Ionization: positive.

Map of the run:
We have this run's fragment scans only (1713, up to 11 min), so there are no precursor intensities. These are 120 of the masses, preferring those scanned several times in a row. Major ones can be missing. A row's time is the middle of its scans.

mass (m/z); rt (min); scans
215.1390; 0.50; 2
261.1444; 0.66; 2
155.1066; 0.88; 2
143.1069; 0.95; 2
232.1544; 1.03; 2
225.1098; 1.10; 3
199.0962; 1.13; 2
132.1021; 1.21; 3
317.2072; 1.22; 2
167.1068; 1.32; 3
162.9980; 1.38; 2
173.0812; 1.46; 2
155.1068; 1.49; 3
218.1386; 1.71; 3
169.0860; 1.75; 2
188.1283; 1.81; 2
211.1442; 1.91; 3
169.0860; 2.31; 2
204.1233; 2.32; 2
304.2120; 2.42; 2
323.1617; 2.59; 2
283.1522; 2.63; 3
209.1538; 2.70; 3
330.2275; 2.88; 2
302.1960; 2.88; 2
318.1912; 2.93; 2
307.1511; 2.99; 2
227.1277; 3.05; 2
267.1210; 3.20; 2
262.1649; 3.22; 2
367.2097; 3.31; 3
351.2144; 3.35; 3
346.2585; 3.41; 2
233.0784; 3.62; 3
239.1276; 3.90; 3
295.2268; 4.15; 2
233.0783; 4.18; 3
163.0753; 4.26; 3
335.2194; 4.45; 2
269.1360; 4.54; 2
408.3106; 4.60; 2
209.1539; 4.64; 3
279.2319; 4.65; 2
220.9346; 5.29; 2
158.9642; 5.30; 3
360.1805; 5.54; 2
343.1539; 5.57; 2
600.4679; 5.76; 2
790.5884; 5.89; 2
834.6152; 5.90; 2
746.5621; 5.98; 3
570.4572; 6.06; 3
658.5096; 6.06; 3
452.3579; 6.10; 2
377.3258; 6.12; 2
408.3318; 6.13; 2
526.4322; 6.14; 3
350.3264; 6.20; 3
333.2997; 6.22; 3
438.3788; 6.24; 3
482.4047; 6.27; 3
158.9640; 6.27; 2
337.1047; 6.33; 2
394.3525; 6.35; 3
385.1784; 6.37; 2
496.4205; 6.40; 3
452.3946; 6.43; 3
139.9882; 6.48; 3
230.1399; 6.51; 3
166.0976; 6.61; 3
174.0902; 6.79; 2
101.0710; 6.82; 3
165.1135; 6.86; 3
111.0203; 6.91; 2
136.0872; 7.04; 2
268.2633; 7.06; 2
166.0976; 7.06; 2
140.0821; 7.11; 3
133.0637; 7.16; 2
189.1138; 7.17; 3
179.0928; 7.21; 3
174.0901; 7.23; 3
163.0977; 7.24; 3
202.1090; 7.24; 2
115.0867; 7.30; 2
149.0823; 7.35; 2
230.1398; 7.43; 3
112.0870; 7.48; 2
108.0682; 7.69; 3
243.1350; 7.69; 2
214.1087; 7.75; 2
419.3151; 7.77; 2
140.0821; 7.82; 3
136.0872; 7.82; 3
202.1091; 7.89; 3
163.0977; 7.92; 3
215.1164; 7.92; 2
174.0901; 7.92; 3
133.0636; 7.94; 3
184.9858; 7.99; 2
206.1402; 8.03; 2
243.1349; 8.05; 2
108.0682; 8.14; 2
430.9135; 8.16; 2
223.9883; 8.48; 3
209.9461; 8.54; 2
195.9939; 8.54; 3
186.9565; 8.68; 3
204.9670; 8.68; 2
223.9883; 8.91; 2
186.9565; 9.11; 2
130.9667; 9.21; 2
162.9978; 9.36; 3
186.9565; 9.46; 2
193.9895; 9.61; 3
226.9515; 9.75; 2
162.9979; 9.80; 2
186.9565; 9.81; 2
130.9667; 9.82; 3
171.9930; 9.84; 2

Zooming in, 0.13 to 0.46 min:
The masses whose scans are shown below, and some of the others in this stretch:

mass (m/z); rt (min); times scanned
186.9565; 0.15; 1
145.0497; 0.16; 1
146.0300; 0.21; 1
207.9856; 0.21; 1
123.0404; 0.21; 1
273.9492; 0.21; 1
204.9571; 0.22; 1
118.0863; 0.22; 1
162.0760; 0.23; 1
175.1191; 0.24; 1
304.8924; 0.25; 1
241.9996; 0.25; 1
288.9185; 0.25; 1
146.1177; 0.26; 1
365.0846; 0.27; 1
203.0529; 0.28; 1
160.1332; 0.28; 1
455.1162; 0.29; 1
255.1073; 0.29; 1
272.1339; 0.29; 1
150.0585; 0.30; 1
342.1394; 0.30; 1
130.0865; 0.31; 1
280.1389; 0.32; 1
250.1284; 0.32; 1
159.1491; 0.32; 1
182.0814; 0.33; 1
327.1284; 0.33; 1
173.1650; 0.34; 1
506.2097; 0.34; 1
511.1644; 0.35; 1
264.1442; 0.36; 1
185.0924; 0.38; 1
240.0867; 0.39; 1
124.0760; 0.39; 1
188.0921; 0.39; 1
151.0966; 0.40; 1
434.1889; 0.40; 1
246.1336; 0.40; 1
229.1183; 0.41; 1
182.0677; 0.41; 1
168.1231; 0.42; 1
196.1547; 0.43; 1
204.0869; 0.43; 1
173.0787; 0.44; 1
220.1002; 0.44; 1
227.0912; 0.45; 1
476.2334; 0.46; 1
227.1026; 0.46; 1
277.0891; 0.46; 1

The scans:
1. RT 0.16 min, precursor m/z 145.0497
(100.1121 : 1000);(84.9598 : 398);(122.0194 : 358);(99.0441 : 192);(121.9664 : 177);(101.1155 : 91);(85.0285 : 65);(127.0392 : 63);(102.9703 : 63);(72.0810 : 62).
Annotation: The ion is C6H9O4+. Much of the strong signal is not assigned to this ion.

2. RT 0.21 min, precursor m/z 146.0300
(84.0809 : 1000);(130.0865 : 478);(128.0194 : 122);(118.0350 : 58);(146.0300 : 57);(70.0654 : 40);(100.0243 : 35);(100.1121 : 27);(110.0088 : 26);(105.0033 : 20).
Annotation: Reads as magnesium adduct ion (MgC3H8NO4+).

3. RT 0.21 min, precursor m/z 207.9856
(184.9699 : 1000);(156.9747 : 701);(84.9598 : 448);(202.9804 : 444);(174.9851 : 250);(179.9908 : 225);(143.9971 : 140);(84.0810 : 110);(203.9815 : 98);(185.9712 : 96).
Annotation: Reads as calcium adduct ion (CaC6H6N3OS+).

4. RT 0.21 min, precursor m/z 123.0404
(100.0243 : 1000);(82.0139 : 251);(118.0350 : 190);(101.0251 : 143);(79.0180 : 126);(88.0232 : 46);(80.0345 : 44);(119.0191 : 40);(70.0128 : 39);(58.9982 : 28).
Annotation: Reads as magnesium adduct ion (MgC4H7N2O+).

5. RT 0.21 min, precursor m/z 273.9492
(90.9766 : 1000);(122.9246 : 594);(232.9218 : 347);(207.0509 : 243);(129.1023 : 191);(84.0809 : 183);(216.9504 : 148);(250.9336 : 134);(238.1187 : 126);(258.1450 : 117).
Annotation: Reads as inorganic or metal-containing ion. A better scan would help confirm this.

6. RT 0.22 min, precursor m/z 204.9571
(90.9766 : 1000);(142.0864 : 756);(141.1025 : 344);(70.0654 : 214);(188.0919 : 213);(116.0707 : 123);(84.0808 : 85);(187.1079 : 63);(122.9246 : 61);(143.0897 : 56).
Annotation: Reads as inorganic or metal-containing ion. A better scan would help confirm this.

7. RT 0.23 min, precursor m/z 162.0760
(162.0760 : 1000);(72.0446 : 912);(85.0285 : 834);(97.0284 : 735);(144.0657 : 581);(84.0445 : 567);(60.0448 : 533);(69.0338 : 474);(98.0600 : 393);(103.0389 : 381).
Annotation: The ion is C6H12NO4+.
Peak assignments:
  60.0448 C2H6NO+
  69.0338 C4H5O+ (C2H7NO3 lost)
  72.0446 C3H6NO+ (C3H6O3 lost)
  84.0445 C4H6NO+ (C2H6O3 lost)
  85.0285 C4H5O2+ (C2H7NO2 lost)
  97.0284 C5H5O2+
  98.0600 C5H8NO+ (CH2O2 + H2O lost)
  103.0389 C4H7O3+ (C2H5NO lost)
  144.0657 C6H10NO3+ (H2O lost)
  162.0760 precursor

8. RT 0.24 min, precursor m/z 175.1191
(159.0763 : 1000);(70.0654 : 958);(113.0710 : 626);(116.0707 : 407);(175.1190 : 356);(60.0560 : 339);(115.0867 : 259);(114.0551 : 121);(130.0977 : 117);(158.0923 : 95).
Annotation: [M+H]+ of C6H14N4O2, probably Arginine, NC(N)=NCCCC(N)C(=O)O. Class: Carboxylic acids and derivatives.
Peak assignments:
  70.0654 C4H8N+
  113.0710 C5H9N2O+ (CH6N2O lost)
  114.0551 C5H8NO2+ (CH7N3 lost)
  115.0867 C5H11N2O+ (CH4N2O lost)
  116.0707 C5H10NO2+ (CH5N3 lost)
  130.0977 C5H12N3O+ (CH3NO lost)
  158.0923 C6H12N3O2+ (NH3 lost)
  175.1190 precursor
Possible structures for C6H14N4O2 [M+H]+ (probability):
  Arginine, NC(N)=NCCCC(N)C(=O)O, p=88%
  other, p=12%

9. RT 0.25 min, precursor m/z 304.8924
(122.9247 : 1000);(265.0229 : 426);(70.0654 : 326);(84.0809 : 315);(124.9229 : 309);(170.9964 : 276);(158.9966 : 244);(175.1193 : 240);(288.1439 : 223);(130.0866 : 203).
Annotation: Small ions: 84.0809 C5H10N+, 70.0654 C4H8N+.

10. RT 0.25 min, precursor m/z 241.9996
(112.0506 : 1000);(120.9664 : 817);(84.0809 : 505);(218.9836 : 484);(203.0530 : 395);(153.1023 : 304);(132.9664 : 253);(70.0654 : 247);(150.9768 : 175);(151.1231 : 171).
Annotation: Reads as inorganic or metal-containing ion. A better scan would help confirm this.

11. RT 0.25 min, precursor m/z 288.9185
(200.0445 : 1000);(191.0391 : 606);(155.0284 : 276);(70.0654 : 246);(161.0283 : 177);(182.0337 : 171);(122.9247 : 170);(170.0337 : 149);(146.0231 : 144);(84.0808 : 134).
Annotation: Reads as inorganic or metal-containing ion. A better scan would help confirm this.

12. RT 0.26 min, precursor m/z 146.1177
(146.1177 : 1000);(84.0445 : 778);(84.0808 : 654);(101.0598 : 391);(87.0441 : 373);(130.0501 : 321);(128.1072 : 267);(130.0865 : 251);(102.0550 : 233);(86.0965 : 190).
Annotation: The ion is C7H16NO2+.
Peak assignments:
  84.0445 C4H6NO+
  84.0808 C5H10N+ (C2H6O2 lost)
  86.0965 C5H12N+ (C2H4O2 lost)
  87.0441 C4H7O2+ (C3H9N lost)
  101.0598 C5H9O2+ (C2H7N lost)
  102.0550 C4H8NO2+ (C3H8 lost)
  128.1072 C7H14NO+ (H2O lost)
  130.0865 C6H12NO2+ (CH4 lost)
  146.1177 precursor

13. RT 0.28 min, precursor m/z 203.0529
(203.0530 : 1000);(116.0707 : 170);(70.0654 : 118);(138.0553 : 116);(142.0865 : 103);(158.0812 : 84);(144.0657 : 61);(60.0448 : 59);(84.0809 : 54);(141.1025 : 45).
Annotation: Small ions: 138.0553 C7H8NO2+, 60.0448 C2H6NO+.

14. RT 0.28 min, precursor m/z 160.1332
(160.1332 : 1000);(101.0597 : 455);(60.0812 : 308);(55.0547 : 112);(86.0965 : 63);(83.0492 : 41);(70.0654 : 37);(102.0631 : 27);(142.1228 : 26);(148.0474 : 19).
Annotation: The ion is C8H18NO2+.
Peak assignments:
  55.0547 C4H7+
  60.0812 C3H10N+
  70.0654 C4H8N+ (C4H10O2 lost)
  83.0492 C5H7O+
  86.0965 C5H12N+ (C3H6O2 lost)
  101.0597 C5H9O2+ (C3H9N lost)
  142.1228 C8H16NO+ (H2O lost)
  160.1332 precursor

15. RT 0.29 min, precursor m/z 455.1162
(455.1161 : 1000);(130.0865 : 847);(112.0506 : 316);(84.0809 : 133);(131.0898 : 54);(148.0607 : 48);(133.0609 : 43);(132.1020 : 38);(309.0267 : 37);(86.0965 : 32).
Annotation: Small ions: 148.0607 C5H10NO4+, 130.0865 C6H12NO2+, 112.0506 C4H6N3O+, 84.0809 C5H10N+.

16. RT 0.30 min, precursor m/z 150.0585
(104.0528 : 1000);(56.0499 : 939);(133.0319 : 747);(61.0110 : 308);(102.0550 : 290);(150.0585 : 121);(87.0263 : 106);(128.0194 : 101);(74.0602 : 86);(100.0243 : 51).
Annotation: Level 2: Methionine | C5H11NO2S | [M+H]+ | CSCCC(N)C(=O)O Isomers are not excluded.
Peak assignments:
  56.0499 C3H6N+ (C2H6O2S lost)
  61.0110 C2H5S+ (C3H7NO2 lost)
  74.0602 C3H8NO+ (C2H4OS lost)
  87.0263 C4H7S+ (CH5NO2 lost)
  102.0550 C4H8NO2+ (CH4S lost)
  104.0528 C4H10NS+ (CH2O2 lost)
  133.0319 C5H9O2S+ (NH3 lost)
  150.0585 precursor

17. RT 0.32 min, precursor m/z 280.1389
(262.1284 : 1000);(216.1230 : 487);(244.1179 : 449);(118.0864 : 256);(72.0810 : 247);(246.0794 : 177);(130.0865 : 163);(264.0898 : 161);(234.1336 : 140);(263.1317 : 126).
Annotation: Ion C11H22NO7+, likely [M+H]+ of C11H21NO7; structure open.
Peak assignments:
  72.0810 C4H10N+
  118.0864 C5H12NO2+
  130.0865 C6H12NO2+
  216.1230 C10H18NO4+ (CH2O2 + H2O lost)
  234.1336 C10H20NO5+ (CH2O2 lost)
  244.1179 C11H18NO5+ (2 H2O lost)
  262.1284 C11H20NO6+ (H2O lost)
Possible structures for C11H21NO7 [M+H]+ (probability):
  N-(1-Deoxy-1-fructosyl)valine, CC(C)C(NCC1(O)OC(CO)C(O)C1O)C(=O)O, p=15%
  CC(C)C(NCC(=O)C(O)C(O)C(O)CO)C(=O)O, p=8%
  N-(1-deoxy-fructopyranos-1-yl)-valine betaine, CC(C)C(NCC1(O)OCC(O)C(O)C1O)C(=O)O, p=7%
  other, p=70%

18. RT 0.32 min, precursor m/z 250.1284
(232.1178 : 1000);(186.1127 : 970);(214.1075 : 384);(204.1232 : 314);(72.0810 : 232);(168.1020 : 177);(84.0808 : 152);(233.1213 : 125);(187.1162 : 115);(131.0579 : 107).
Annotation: Ion C10H20NO6+, likely [M+H]+ of C10H19NO6; structure open.
Peak assignments:
  72.0810 C4H10N+
  84.0808 C5H10N+
  168.1020 C9H14NO2+
  186.1127 C9H16NO3+ (CH2O2 + H2O lost)
  204.1232 C9H18NO4+ (CH2O2 lost)
  214.1075 C10H16NO4+ (2 H2O lost)
  232.1178 C10H18NO5+ (H2O lost)
Possible structures for C10H19NO6 [M+H]+ (probability):
  CC(C)C(NCC1(O)OCC(O)C1O)C(=O)O (in silico), p=14%
  CC(C)C(NCC(=O)C(O)C(O)CO)C(=O)O, p=13%
  O=C(O)CCCCNCC1(O)OCC(O)C1O, p=4%
  other, p=69%

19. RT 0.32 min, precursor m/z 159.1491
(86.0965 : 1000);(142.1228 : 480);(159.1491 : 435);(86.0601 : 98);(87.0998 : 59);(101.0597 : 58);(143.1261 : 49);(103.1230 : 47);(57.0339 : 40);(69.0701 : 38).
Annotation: C8H18N2O, seen as [M+H]+. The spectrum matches C3:0 Cadaverine, CCC(=O)NCCCCCN (MSI level 2).
Peak assignments:
  57.0339 C3H5O+
  69.0701 C5H9+ (C3H10N2O lost)
  86.0601 C4H8NO+ (C4H11N lost)
  86.0965 C5H12N+ (C3H7NO lost)
  103.1230 C5H15N2+ (C3H4O lost)
  142.1228 C8H16NO+ (NH3 lost)
  159.1491 precursor

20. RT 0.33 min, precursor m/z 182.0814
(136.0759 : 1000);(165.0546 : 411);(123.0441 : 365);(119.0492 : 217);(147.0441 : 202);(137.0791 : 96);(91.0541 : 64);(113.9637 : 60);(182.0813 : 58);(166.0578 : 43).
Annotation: Neutral formula C9H11NO3 ([M+H]+); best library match Tyrosine, SMILES NC(Cc1ccc(O)cc1)C(=O)O.
Peak assignments:
  91.0541 C7H7+ (C2H5NO3 lost)
  119.0492 C8H7O+ (CH5NO2 lost)
  123.0441 C7H7O2+ (C2H5NO lost)
  136.0759 C8H10NO+ (CH2O2 lost)
  147.0441 C9H7O2+ (H2O + NH3 lost)
  165.0546 C9H9O3+ (NH3 lost)
  182.0813 precursor

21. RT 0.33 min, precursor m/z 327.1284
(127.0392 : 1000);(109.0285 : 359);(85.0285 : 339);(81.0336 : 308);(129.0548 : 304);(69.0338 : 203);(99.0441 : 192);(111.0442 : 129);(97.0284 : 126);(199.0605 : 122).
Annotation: The ion is C12H23O10+.
Peak assignments:
  69.0338 C4H5O+
  81.0336 C5H5O+
  85.0285 C4H5O2+
  97.0284 C5H5O2+
  99.0441 C5H7O2+
  109.0285 C6H5O2+
  111.0442 C6H7O2+
  127.0392 C6H7O3+
  129.0548 C6H9O3+
  199.0605 C9H11O5+
Possible structures for C12H24O11 [M+H-H2O]+ (probability):
  maltitol, OCC(O)C(O)C(OC1OC(CO)C(O)C(O)C1O)C(O)CO, p=28%
  alpha-Galf-(1->2)-Gal-OH, OCC(O)C(O)C(O)C(CO)OC1OC(C(O)CO)C(O)C1O, p=3%
  other, p=69%

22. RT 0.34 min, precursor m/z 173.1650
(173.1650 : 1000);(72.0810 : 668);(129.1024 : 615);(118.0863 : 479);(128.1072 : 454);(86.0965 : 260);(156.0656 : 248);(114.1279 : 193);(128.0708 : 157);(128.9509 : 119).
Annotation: Ion C9H21N2O+, likely [M+H]+ of C9H20N2O; structure open.
Peak assignments:
  72.0810 C4H10N+
  86.0965 C5H12N+ (C4H9NO lost)
  114.1279 C7H16N+ (C2H5NO lost)
  128.1072 C7H14NO+ (C2H7N lost)
  129.1024 C6H13N2O+ (C3H8 lost)
  173.1650 precursor

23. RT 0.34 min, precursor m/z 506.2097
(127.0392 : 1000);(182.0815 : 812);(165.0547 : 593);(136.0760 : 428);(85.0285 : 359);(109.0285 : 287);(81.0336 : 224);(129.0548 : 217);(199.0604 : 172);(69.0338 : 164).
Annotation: Best ion formula, uncertain: C18H36NO15+.
Peak assignments:
  69.0338 C4H5O+
  81.0336 C5H5O+
  85.0285 C4H5O2+
  109.0285 C6H5O2+
  127.0392 C6H7O3+
  129.0548 C6H9O3+
  165.0547 C9H9O3+
  182.0815 C9H12NO3+
  199.0604 C9H11O5+

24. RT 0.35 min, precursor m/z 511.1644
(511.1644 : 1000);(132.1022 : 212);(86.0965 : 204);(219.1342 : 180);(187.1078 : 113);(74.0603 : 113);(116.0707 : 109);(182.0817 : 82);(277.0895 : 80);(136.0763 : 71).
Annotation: Small ions: 136.0763 C8H10NO+, 132.1022 C6H14NO2+, 116.0707 C5H10NO2+, 86.0965 C5H12N+, 74.0603 C3H8NO+. Ranked ion formulas (unconfirmed): C25H27N4O6S+ 0.16.

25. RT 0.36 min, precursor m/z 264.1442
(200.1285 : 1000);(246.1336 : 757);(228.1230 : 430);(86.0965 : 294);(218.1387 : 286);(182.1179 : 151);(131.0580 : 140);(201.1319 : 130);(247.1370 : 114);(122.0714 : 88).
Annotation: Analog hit: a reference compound | CC(C)(C)C(N)C(=O)OCC(=O)C(O)C(O)C(O)CO | [M+H]+ | delta -30.0106 | -CH2O. That gives C11H21NO6 ([M+H]+). Treat the relationship as a lead only.
Peak assignments:
  86.0965 C5H12N+
  182.1179 C10H16NO2+
  200.1285 C10H18NO3+ (CH2O2 + H2O lost)
  218.1387 C10H20NO4+ (CH2O2 lost)
  228.1230 C11H18NO4+ (2 H2O lost)
  246.1336 C11H20NO5+ (H2O lost)

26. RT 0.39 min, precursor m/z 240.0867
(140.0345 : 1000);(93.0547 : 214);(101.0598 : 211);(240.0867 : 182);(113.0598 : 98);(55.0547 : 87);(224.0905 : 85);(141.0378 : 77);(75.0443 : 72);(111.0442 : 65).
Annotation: Ion C11H14NO5+, likely [M+H]+ of C11H13NO5; structure open.
Peak assignments:
  55.0547 C4H7+
  75.0443 C3H7O2+
  93.0547 C3H9O3+
  101.0598 C5H9O2+
  111.0442 C6H7O2+
  113.0598 C6H9O2+
  140.0345 C6H6NO3+
  240.0867 precursor

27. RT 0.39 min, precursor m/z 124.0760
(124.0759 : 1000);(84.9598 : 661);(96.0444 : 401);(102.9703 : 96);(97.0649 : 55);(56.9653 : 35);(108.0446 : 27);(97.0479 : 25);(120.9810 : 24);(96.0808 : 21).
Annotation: The ion is C7H10NO+. A better scan would help confirm this.

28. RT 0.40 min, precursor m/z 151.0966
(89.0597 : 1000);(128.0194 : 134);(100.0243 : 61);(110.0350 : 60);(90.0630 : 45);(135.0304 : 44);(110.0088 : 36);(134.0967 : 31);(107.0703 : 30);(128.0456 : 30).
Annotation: [M+H]+ of C6H14O4, probably Triethylene glycol, OCCOCCOCCO.
Peak assignments:
  89.0597 C4H9O2+ (C2H6O2 lost)
Possible structures for C6H14O4 [M+H]+ (probability):
  Triethylene glycol, OCCOCCOCCO, p=77%
  other, p=23%

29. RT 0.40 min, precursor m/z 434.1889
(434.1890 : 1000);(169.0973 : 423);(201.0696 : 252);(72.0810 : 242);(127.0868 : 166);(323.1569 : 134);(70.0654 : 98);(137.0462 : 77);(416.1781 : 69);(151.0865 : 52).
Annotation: Ion C17H32N5O4S2+, likely [M+H]+ of C17H31N5O4S2; structure open.
Peak assignments:
  70.0654 C4H8N+
  72.0810 C4H10N+
  127.0868 C6H11N2O+
  151.0865 C8H11N2O+
  169.0973 C8H13N2O2+
  323.1569 C12H27N4O2S2+
  416.1781 C17H30N5O3S2+ (H2O lost)
  434.1890 precursor

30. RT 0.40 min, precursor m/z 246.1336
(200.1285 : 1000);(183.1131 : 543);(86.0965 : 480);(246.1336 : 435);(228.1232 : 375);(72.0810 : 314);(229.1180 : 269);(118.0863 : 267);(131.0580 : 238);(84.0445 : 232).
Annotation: Appears at about the same time as scan 25, and together they fit one molecule, C11H21NO6, as [M+H]+ there and [M+H-H2O]+ here. So this ion is probably C11H20NO5+.
Peak assignments:
  72.0810 C4H10N+
  84.0445 C4H6NO+
  86.0965 C5H12N+
  118.0863 C5H12NO2+
  200.1285 C10H18NO3+ (CH2O2 lost)
  228.1232 C11H18NO4+ (H2O lost)
  246.1336 precursor

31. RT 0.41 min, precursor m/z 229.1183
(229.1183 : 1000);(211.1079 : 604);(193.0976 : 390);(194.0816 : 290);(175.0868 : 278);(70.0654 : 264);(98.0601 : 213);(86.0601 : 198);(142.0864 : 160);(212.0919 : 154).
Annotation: The ion is C10H17N2O4+.
Peak assignments:
  70.0654 C4H8N+
  86.0601 C4H8NO+
  98.0601 C5H8NO+
  142.0864 C7H12NO2+ (C3H5NO2 lost)
  175.0868 C10H11N2O+ (3 H2O lost)
  193.0976 C10H13N2O2+ (2 H2O lost)
  194.0816 C10H12NO3+ (H2O + NH3 lost)
  211.1079 C10H15N2O3+ (H2O lost)
  212.0919 C10H14NO4+ (NH3 lost)
  229.1183 precursor

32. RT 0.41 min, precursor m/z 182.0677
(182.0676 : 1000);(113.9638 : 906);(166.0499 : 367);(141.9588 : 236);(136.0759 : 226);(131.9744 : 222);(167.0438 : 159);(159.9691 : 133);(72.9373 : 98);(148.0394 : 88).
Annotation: Best ion formula, uncertain: C6H8N5O2+. This spectrum alone may not be enough to confirm it.

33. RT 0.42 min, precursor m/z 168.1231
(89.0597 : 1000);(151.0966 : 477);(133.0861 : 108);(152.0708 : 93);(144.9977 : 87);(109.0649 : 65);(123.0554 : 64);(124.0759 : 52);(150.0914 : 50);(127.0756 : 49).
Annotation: Comes out with scan 28, and the two masses fit one molecule, C6H14O4, as [M+H]+ there and [M+NH4]+ here. [M+NH4]+ of C6H14O4, probably Triethylene glycol, OCCOCCOCCO.
Peak assignments:
  89.0597 C4H9O2+
  133.0861 C6H13O3+ (H2O + NH3 lost)
  151.0966 C6H15O4+ (NH3 lost)
Possible structures for C6H14O4 [M+NH4]+ (probability):
  Triethylene glycol, OCCOCCOCCO, p=71%
  other, p=29%

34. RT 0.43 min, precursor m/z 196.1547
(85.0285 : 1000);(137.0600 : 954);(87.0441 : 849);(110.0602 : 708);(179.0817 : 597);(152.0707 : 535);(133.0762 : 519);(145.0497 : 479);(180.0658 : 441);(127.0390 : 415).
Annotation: Unknown.

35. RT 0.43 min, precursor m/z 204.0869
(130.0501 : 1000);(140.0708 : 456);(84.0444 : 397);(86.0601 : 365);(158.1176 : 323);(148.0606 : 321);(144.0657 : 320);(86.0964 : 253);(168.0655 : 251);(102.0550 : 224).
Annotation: [M+H]+ of C8H13NO5; a weak lead is 2-(propanoylamino)pentanedioic acid, CCC(=O)NC(CCC(=O)O)C(=O)O or something close to it.
Peak assignments:
  84.0444 C4H6NO+
  86.0601 C4H8NO+
  86.0964 C5H12N+
  102.0550 C4H8NO2+
  130.0501 C5H8NO3+ (C3H6O2 lost)
  140.0708 C7H10NO2+ (CH2O2 + H2O lost)
  144.0657 C6H10NO3+ (C2H4O2 lost)
  148.0606 C5H10NO4+ (C3H4O lost)
  168.0655 C8H10NO3+ (2 H2O lost)
Possible structures for C8H13NO5 [M+H]+ (probability):
  2-(propanoylamino)pentanedioic acid, CCC(=O)NC(CCC(=O)O)C(=O)O, p=41%
  other, p=59%

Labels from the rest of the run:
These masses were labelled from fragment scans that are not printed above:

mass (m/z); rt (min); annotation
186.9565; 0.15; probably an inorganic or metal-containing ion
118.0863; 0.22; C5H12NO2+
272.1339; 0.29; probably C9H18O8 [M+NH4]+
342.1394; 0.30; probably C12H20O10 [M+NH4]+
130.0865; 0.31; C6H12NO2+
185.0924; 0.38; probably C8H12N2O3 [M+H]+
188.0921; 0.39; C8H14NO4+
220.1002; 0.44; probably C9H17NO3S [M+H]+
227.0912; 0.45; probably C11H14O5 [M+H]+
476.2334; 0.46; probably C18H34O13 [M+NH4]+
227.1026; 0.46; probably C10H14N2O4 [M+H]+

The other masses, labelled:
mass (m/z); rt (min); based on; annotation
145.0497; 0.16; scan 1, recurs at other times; probably C6H9O4+ (the spectrum may be mixed) (perhaps background, or a peak's tail)
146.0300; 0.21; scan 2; probably a magnesium adduct ion
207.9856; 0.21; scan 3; probably a calcium adduct ion
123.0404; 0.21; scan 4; probably a magnesium adduct ion
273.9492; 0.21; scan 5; probably an inorganic or metal-containing ion
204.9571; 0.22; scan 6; probably an inorganic or metal-containing ion
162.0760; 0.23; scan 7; C6H12NO4+
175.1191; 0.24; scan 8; likely Arginine, C6H14N4O2 [M+H]+
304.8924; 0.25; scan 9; not assigned
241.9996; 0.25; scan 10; probably an inorganic or metal-containing ion
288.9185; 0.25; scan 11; probably an inorganic or metal-containing ion
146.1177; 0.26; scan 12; C7H16NO2+
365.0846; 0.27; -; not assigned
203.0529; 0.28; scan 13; not assigned
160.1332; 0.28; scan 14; C8H18NO2+
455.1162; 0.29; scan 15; not assigned
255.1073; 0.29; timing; probably [M+H]+ of the molecule that gives 272.1339 (C9H18O8)
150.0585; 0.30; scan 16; putatively Methionine, C5H11NO2S [M+H]+
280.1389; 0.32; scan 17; probably C11H21NO7 [M+H]+
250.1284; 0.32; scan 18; probably C10H19NO6 [M+H]+
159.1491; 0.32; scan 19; putatively C3:0 Cadaverine, C8H18N2O [M+H]+
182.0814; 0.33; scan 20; putatively Tyrosine, C9H11NO3 [M+H]+
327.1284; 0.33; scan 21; C12H23O10+
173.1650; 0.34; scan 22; probably C9H20N2O [M+H]+
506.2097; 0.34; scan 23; tentatively C18H36NO15+
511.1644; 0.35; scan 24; not assigned
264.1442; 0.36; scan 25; probably C11H21NO6 [M+H]+
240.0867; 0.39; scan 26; probably C11H13NO5 [M+H]+
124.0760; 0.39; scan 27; probably C7H10NO+
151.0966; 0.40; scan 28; likely Triethylene glycol, C6H14O4 [M+H]+, usually a lab contaminant
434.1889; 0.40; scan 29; probably C17H31N5O4S2 [M+H]+
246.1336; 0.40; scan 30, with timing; probably [M+H-H2O]+ of the molecule that gives 264.1442 (C11H21NO6)
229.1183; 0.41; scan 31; C10H17N2O4+
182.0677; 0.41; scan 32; tentatively C6H8N5O2+
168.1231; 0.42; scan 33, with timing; probably [M+NH4]+ of the molecule that gives 151.0966 (likely Triethylene glycol), usually a lab contaminant
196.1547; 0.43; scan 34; not assigned
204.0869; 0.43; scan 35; tentatively 2-(propanoylamino)pentanedioic acid or an isomer, C8H13NO5 [M+H]+
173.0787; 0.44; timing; probably [M+Na]+ of the molecule that gives 151.0966 (likely Triethylene glycol), usually a lab contaminant
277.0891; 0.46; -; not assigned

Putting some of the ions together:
- At 0.29 min, 2 masses probably come from one molecule, C9H18O8: 272.1339 [M+NH4]+ and 255.1073 [M+H]+.
- At 0.36 min, 2 masses probably come from one molecule, C11H21NO6: 264.1442 [M+H]+ and 246.1336 [M+H-H2O]+.
- At 0.40 min, 3 masses probably come from one molecule, likely Triethylene glycol (C6H14O4), usually a lab contaminant: 151.0966 [M+H]+, 173.0787 [M+Na]+ and 168.1231 [M+NH4]+.